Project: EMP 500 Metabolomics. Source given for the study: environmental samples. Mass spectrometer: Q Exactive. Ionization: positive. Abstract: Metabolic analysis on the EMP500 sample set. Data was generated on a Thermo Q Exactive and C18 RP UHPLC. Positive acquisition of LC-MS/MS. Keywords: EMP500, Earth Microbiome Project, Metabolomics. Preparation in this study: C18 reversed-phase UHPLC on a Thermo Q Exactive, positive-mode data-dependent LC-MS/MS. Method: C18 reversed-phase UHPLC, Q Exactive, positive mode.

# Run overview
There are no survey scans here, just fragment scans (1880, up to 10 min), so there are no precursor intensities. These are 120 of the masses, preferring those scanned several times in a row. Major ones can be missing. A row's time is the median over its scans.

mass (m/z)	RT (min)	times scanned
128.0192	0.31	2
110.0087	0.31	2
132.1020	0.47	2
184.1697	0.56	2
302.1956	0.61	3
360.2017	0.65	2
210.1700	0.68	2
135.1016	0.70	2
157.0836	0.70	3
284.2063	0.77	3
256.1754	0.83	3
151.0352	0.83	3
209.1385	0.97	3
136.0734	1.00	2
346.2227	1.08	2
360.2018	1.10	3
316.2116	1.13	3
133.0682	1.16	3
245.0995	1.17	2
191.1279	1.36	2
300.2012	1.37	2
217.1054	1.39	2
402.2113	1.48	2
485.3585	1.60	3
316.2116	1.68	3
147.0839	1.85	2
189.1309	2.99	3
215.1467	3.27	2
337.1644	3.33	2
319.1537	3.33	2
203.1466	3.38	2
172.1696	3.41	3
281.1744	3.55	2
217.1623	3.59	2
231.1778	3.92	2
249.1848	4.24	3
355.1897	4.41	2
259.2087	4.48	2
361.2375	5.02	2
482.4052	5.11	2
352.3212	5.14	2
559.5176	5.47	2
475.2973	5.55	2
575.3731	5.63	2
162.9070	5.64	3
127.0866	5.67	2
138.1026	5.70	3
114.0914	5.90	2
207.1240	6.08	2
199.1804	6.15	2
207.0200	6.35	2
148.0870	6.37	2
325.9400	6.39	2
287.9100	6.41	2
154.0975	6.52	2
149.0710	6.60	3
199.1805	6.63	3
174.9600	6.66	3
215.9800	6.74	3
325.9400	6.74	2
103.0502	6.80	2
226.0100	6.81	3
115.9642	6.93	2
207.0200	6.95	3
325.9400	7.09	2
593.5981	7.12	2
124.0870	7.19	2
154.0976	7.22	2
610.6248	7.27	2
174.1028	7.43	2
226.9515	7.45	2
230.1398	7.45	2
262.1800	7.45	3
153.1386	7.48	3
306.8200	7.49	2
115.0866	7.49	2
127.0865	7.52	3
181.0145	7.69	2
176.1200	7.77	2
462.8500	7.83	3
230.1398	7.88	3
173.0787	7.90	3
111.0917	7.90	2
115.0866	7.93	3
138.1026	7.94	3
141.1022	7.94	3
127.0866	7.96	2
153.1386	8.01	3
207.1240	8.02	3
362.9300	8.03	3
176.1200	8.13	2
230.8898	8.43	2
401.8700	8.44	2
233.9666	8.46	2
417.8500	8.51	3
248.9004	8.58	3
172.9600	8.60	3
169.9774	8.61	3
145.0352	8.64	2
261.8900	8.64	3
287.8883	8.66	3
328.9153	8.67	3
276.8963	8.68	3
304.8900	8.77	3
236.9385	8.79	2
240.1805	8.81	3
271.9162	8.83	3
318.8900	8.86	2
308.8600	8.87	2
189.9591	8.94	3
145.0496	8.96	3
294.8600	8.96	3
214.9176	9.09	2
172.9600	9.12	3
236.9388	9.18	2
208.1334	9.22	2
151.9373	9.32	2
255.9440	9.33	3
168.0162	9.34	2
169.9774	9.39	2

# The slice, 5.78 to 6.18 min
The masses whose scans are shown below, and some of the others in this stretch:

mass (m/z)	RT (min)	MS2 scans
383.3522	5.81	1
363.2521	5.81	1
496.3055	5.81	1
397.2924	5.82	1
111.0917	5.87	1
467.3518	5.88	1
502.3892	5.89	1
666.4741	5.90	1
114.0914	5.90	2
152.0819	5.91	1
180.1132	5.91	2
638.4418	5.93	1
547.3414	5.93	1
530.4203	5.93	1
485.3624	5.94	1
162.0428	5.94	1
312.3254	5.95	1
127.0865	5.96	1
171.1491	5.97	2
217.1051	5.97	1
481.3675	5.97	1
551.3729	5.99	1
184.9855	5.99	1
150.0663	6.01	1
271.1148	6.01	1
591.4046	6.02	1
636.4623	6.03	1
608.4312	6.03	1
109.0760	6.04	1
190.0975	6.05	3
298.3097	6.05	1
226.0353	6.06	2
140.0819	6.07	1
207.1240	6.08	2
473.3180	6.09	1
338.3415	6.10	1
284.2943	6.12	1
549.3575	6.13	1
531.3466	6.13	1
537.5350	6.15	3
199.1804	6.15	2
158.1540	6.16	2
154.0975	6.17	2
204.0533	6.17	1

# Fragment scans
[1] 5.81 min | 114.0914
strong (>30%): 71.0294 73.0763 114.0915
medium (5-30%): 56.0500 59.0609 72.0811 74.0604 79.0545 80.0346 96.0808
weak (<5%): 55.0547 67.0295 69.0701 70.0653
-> C6H12NO+; most likely C6H11NO as [M+H]+. No structure assigned.

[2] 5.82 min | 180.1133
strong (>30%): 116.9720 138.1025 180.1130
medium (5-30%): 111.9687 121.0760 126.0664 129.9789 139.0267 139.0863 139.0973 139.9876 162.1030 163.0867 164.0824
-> Ion formula probably C9H14N3O+. This scan alone may not settle the call. Confidence 0.73.
Annotated peaks:
121.0760 C7H9N2+ loss of C2H5NO
126.0664 C5H8N3O+ loss of C4H6
138.1025 C7H12N3+ loss of C2H2O
139.0863 C7H11N2O+ loss of C2H3N
162.1030 C9H12N3+ loss of H2O
163.0867 C9H11N2O+ loss of NH3
164.0824 C8H10N3O+ loss of CH4
180.1130 precursor

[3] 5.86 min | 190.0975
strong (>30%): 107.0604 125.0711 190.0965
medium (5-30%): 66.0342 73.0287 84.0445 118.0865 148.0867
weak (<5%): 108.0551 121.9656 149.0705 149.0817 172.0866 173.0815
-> C10H12N3O+; most likely C10H11N3O as [M+H]+. No structure assigned. Confidence 0.72.
Annotated peaks:
66.0342 C4H4N+
84.0445 C4H6NO+
107.0604 C6H7N2+ loss of C4H5NO
108.0551 C5H6N3+ loss of C5H6O
125.0711 C6H9N2O+ loss of C4H3N
148.0867 C8H10N3+ loss of C2H2O
149.0705 C8H9N2O+ loss of C2H3N
172.0866 C10H10N3+ loss of H2O
190.0965 precursor
Candidates for C10H11N3O [M+H]+, with the chance of each:
Cc1cc(C)n2c(=O)cc(C)nc2n1 (in silico), p=0.12
something else, p=0.88

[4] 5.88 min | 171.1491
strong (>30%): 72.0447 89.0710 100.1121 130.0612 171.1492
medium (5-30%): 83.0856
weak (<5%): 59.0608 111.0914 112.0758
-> C9H19N2O+; most likely C9H18N2O as [M+H]+. No structure assigned. Confidence 0.92.
Annotated peaks:
59.0608 C2H7N2+
72.0447 C3H6NO+ loss of C6H13N
83.0856 C6H11+ loss of C3H8N2O
89.0710 C3H9N2O+ loss of C6H10
100.1121 C6H14N+ loss of C3H5NO
171.1492 precursor

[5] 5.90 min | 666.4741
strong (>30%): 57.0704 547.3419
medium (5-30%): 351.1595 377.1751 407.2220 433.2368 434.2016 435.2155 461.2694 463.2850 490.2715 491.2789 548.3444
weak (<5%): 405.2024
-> Ion formula probably C41H64NO6+. This scan alone may not settle the call. Confidence 0.73.
Annotated peaks:
57.0704 C4H9+
351.1595 C22H23O4+
407.2220 C26H31O4+
463.2850 C30H39O4+

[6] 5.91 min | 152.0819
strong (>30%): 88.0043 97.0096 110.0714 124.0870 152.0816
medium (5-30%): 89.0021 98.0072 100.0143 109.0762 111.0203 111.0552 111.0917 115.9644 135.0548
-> Ion formula probably C7H10N3O+. Confidence 0.75.
Annotated peaks:
109.0762 C6H9N2+ loss of HNCO
110.0714 C5H8N3+ loss of C2H2O
111.0552 C5H7N2O+ loss of C2H3N
124.0870 C6H10N3+ loss of CO
135.0548 C7H7N2O+ loss of NH3
152.0816 precursor
Candidates for C7H11N3O2 [M+H-H2O]+, with the chance of each:
1-Methyl-L-histidine, Cn1cnc(CC(N)C(=O)O)c1, p=0.21
3-amino-4-(1H-imidazol-5-yl)butanoic acid, NC(CC(=O)O)Cc1cnc[nH]1, p=0.06
something else, p=0.73

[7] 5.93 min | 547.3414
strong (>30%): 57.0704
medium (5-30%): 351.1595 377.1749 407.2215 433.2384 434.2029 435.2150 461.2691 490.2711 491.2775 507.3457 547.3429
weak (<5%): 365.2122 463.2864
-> Tentative formulas, best first: C35H47O5+ 0.76. If C35H47O5+: fragment formulas: 491.2775 C31H39O5+, 463.2864 C30H39O4+, 461.2691 C30H37O4+, 435.2150 C27H31O5+, 433.2384 C28H33O4+, 407.2215 C26H31O4+, 377.1749 C24H25O4+, 365.2122 C24H29O3+, 351.1595 C22H23O4+, 57.0704 C4H9+.

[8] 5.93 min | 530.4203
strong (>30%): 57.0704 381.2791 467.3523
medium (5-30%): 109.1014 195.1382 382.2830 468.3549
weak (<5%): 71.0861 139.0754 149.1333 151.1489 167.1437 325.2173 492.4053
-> C33H56NO4+; most likely C33H52O4 as [M+NH4]+. No structure assigned. Confidence 0.88.
Annotated peaks:
57.0704 C4H9+
109.1014 C8H13+
139.0754 C8H11O2+
151.1489 C11H19+
195.1382 C12H19O2+
467.3523 C31H47O3+
492.4053 C30H54NO4+ loss of C3H2

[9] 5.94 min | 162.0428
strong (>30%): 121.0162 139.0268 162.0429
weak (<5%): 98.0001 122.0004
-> Reads as calcium adduct ion (CaC2H10N4O2+). Confidence 0.67.

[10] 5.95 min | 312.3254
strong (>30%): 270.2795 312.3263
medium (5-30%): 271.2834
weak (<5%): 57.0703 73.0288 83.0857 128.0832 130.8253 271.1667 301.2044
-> Ion formula probably C20H42NO+. Confidence 0.85.
Annotated peaks:
57.0703 C4H9+
83.0857 C6H11+
270.2795 C17H36NO+ loss of C3H6
312.3263 precursor
Candidates for C20H41NO [M+H]+, with the chance of each:
N-propan-2-ylheptadecanamide, CCCCCCCCCCCCCCCCC(=O)NC(C)C, p=0.10
N-propylheptadecanamide, CCCCCCCCCCCCCCCCC(=O)NCCC, p=0.05
N-methyl-N-propan-2-ylhexadecanamide, CCCCCCCCCCCCCCCC(=O)N(C)C(C)C, p=0.04
something else, p=0.81

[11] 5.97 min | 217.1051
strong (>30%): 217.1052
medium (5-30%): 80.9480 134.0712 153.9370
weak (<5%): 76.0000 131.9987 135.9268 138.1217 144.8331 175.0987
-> Reads as inorganic or metal-containing ion. This scan alone may not settle the call. Confidence 0.78.

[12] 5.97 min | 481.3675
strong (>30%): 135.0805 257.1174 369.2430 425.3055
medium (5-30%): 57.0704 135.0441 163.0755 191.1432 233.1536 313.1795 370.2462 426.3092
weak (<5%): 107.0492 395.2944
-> Ion formula probably C32H49O3+. Confidence 0.69.
Annotated peaks:
57.0704 C4H9+
135.0441 C8H7O2+
135.0805 C9H11O+
163.0755 C10H11O2+
191.1432 C13H19O+
233.1536 C15H21O2+
257.1174 C16H17O3+
313.1795 C20H25O3+
369.2430 C24H33O3+
395.2944 C27H39O2+ loss of C5H10O
425.3055 C28H41O3+ loss of C4H8

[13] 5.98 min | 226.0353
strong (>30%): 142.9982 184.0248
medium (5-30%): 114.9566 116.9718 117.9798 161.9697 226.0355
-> Reads as inorganic or metal-containing ion. This scan alone may not settle the call. Confidence 0.78.

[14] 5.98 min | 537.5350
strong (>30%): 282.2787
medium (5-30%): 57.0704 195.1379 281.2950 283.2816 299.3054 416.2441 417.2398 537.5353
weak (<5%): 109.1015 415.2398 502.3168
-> Tentatively N-[2-(hexadecanoylamino)ethyl]hexadecanamide, CCCCCCCCCCCCCCCC(=O)NCCNC(=O)CCCCCCCCCCCCCCC or a related isomer (C34H68N2O2, [M+H]+). Confidence 0.70.
Annotated peaks:
57.0704 C4H9+
109.1015 C8H13+
195.1379 C12H19O2+
281.2950 C18H37N2+
282.2787 C18H36NO+
299.3054 C18H39N2O+
537.5353 precursor

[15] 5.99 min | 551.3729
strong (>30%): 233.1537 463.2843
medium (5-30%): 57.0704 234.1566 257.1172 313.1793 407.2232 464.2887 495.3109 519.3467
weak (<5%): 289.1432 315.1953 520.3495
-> C35H51O5+; most likely C35H50O5 as [M+H]+. No structure assigned. Confidence 0.71.
Annotated peaks:
57.0704 C4H9+
233.1537 C15H21O2+
257.1172 C16H17O3+
313.1793 C20H25O3+
407.2232 C26H31O4+
463.2843 C30H39O4+ loss of C5H12O
495.3109 C31H43O5+ loss of C4H8
519.3467 C34H47O4+ loss of CH4O

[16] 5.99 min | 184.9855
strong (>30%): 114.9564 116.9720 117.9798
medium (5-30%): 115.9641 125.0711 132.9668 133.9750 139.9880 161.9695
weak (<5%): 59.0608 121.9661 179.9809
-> Reads as inorganic or metal-containing ion. Confidence 0.80.

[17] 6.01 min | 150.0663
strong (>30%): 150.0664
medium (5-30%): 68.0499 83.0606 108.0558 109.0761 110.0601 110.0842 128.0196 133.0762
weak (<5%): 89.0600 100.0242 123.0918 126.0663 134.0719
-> Ion formula probably C7H8N3O+.

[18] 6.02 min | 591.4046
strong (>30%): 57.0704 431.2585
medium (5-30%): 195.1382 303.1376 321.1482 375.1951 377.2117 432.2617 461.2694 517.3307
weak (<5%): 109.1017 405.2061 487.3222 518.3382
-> Ion formula probably C38H55O5+. Confidence 0.56.
Annotated peaks:
57.0704 C4H9+
109.1017 C8H13+
195.1382 C12H19O2+
303.1376 C21H19O2+
321.1482 C21H21O3+
375.1951 C25H27O3+
377.2117 C25H29O3+
405.2061 C26H29O4+
431.2585 C29H35O3+
461.2694 C30H37O4+
517.3307 C34H45O4+ loss of C4H10O

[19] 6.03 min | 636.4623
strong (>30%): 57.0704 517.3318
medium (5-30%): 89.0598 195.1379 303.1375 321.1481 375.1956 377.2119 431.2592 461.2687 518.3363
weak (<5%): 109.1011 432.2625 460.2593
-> Ion formula probably C40H62NO5+. Another ion of the same compound would help confirm this. Much of the strong signal is not assigned to this ion.

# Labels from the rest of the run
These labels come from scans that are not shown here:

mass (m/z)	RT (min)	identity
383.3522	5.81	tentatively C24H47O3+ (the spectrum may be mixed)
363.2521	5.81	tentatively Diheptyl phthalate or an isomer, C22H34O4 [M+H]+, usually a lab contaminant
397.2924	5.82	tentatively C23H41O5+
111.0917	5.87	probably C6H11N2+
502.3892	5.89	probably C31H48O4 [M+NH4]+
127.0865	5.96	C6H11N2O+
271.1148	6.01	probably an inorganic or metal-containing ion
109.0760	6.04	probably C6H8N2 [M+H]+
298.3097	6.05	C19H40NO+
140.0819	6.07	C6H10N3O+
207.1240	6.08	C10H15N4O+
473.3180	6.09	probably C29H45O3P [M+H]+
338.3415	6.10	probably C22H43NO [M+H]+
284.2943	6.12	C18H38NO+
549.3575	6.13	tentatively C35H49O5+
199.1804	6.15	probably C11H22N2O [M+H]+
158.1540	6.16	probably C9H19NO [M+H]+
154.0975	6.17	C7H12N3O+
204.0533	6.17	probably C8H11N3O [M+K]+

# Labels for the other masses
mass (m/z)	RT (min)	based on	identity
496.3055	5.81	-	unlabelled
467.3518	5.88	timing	probably [M+H-H2O]+ of the molecule that gives 502.3892 (C31H48O4)
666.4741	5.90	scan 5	tentatively C41H64NO6+
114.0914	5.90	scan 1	probably C6H11NO [M+H]+
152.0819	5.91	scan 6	tentatively C7H10N3O+
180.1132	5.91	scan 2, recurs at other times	tentatively C9H14N3O+ (perhaps background, or a peak's tail)
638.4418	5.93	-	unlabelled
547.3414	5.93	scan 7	unlabelled
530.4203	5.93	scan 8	probably C33H52O4 [M+NH4]+
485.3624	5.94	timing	probably [M+H]+ of the molecule that gives 502.3892 (C31H48O4)
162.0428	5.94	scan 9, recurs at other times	probably a calcium adduct ion (perhaps background, or a peak's tail)
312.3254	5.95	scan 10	tentatively C20H42NO+
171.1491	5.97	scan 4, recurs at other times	probably C9H18N2O [M+H]+ (perhaps background, or a peak's tail)
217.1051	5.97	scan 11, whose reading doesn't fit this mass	unlabelled
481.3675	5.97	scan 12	tentatively C32H49O3+
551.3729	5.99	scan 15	probably C35H50O5 [M+H]+
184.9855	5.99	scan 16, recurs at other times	probably an inorganic or metal-containing ion (perhaps background, or a peak's tail)
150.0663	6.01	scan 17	tentatively C7H8N3O+
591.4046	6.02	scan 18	tentatively C38H55O5+
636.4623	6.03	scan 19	tentatively C40H62NO5+ (the spectrum may be mixed)
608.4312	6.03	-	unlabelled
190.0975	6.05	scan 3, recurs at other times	probably C10H11N3O [M+H]+ (perhaps background, or a peak's tail)
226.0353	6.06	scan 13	probably an inorganic or metal-containing ion
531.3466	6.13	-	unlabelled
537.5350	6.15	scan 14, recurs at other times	tentatively N-[2-(hexadecanoylamino)ethyl]hexadecanamide or an isomer, C34H68N2O2 [M+H]+, usually a lab contaminant (perhaps background, or a peak's tail)

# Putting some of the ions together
- At 5.89 min, 3 masses probably come from one molecule, C31H48O4: 502.3892 [M+NH4]+, 485.3624 [M+H]+ and 467.3518 [M+H-H2O]+.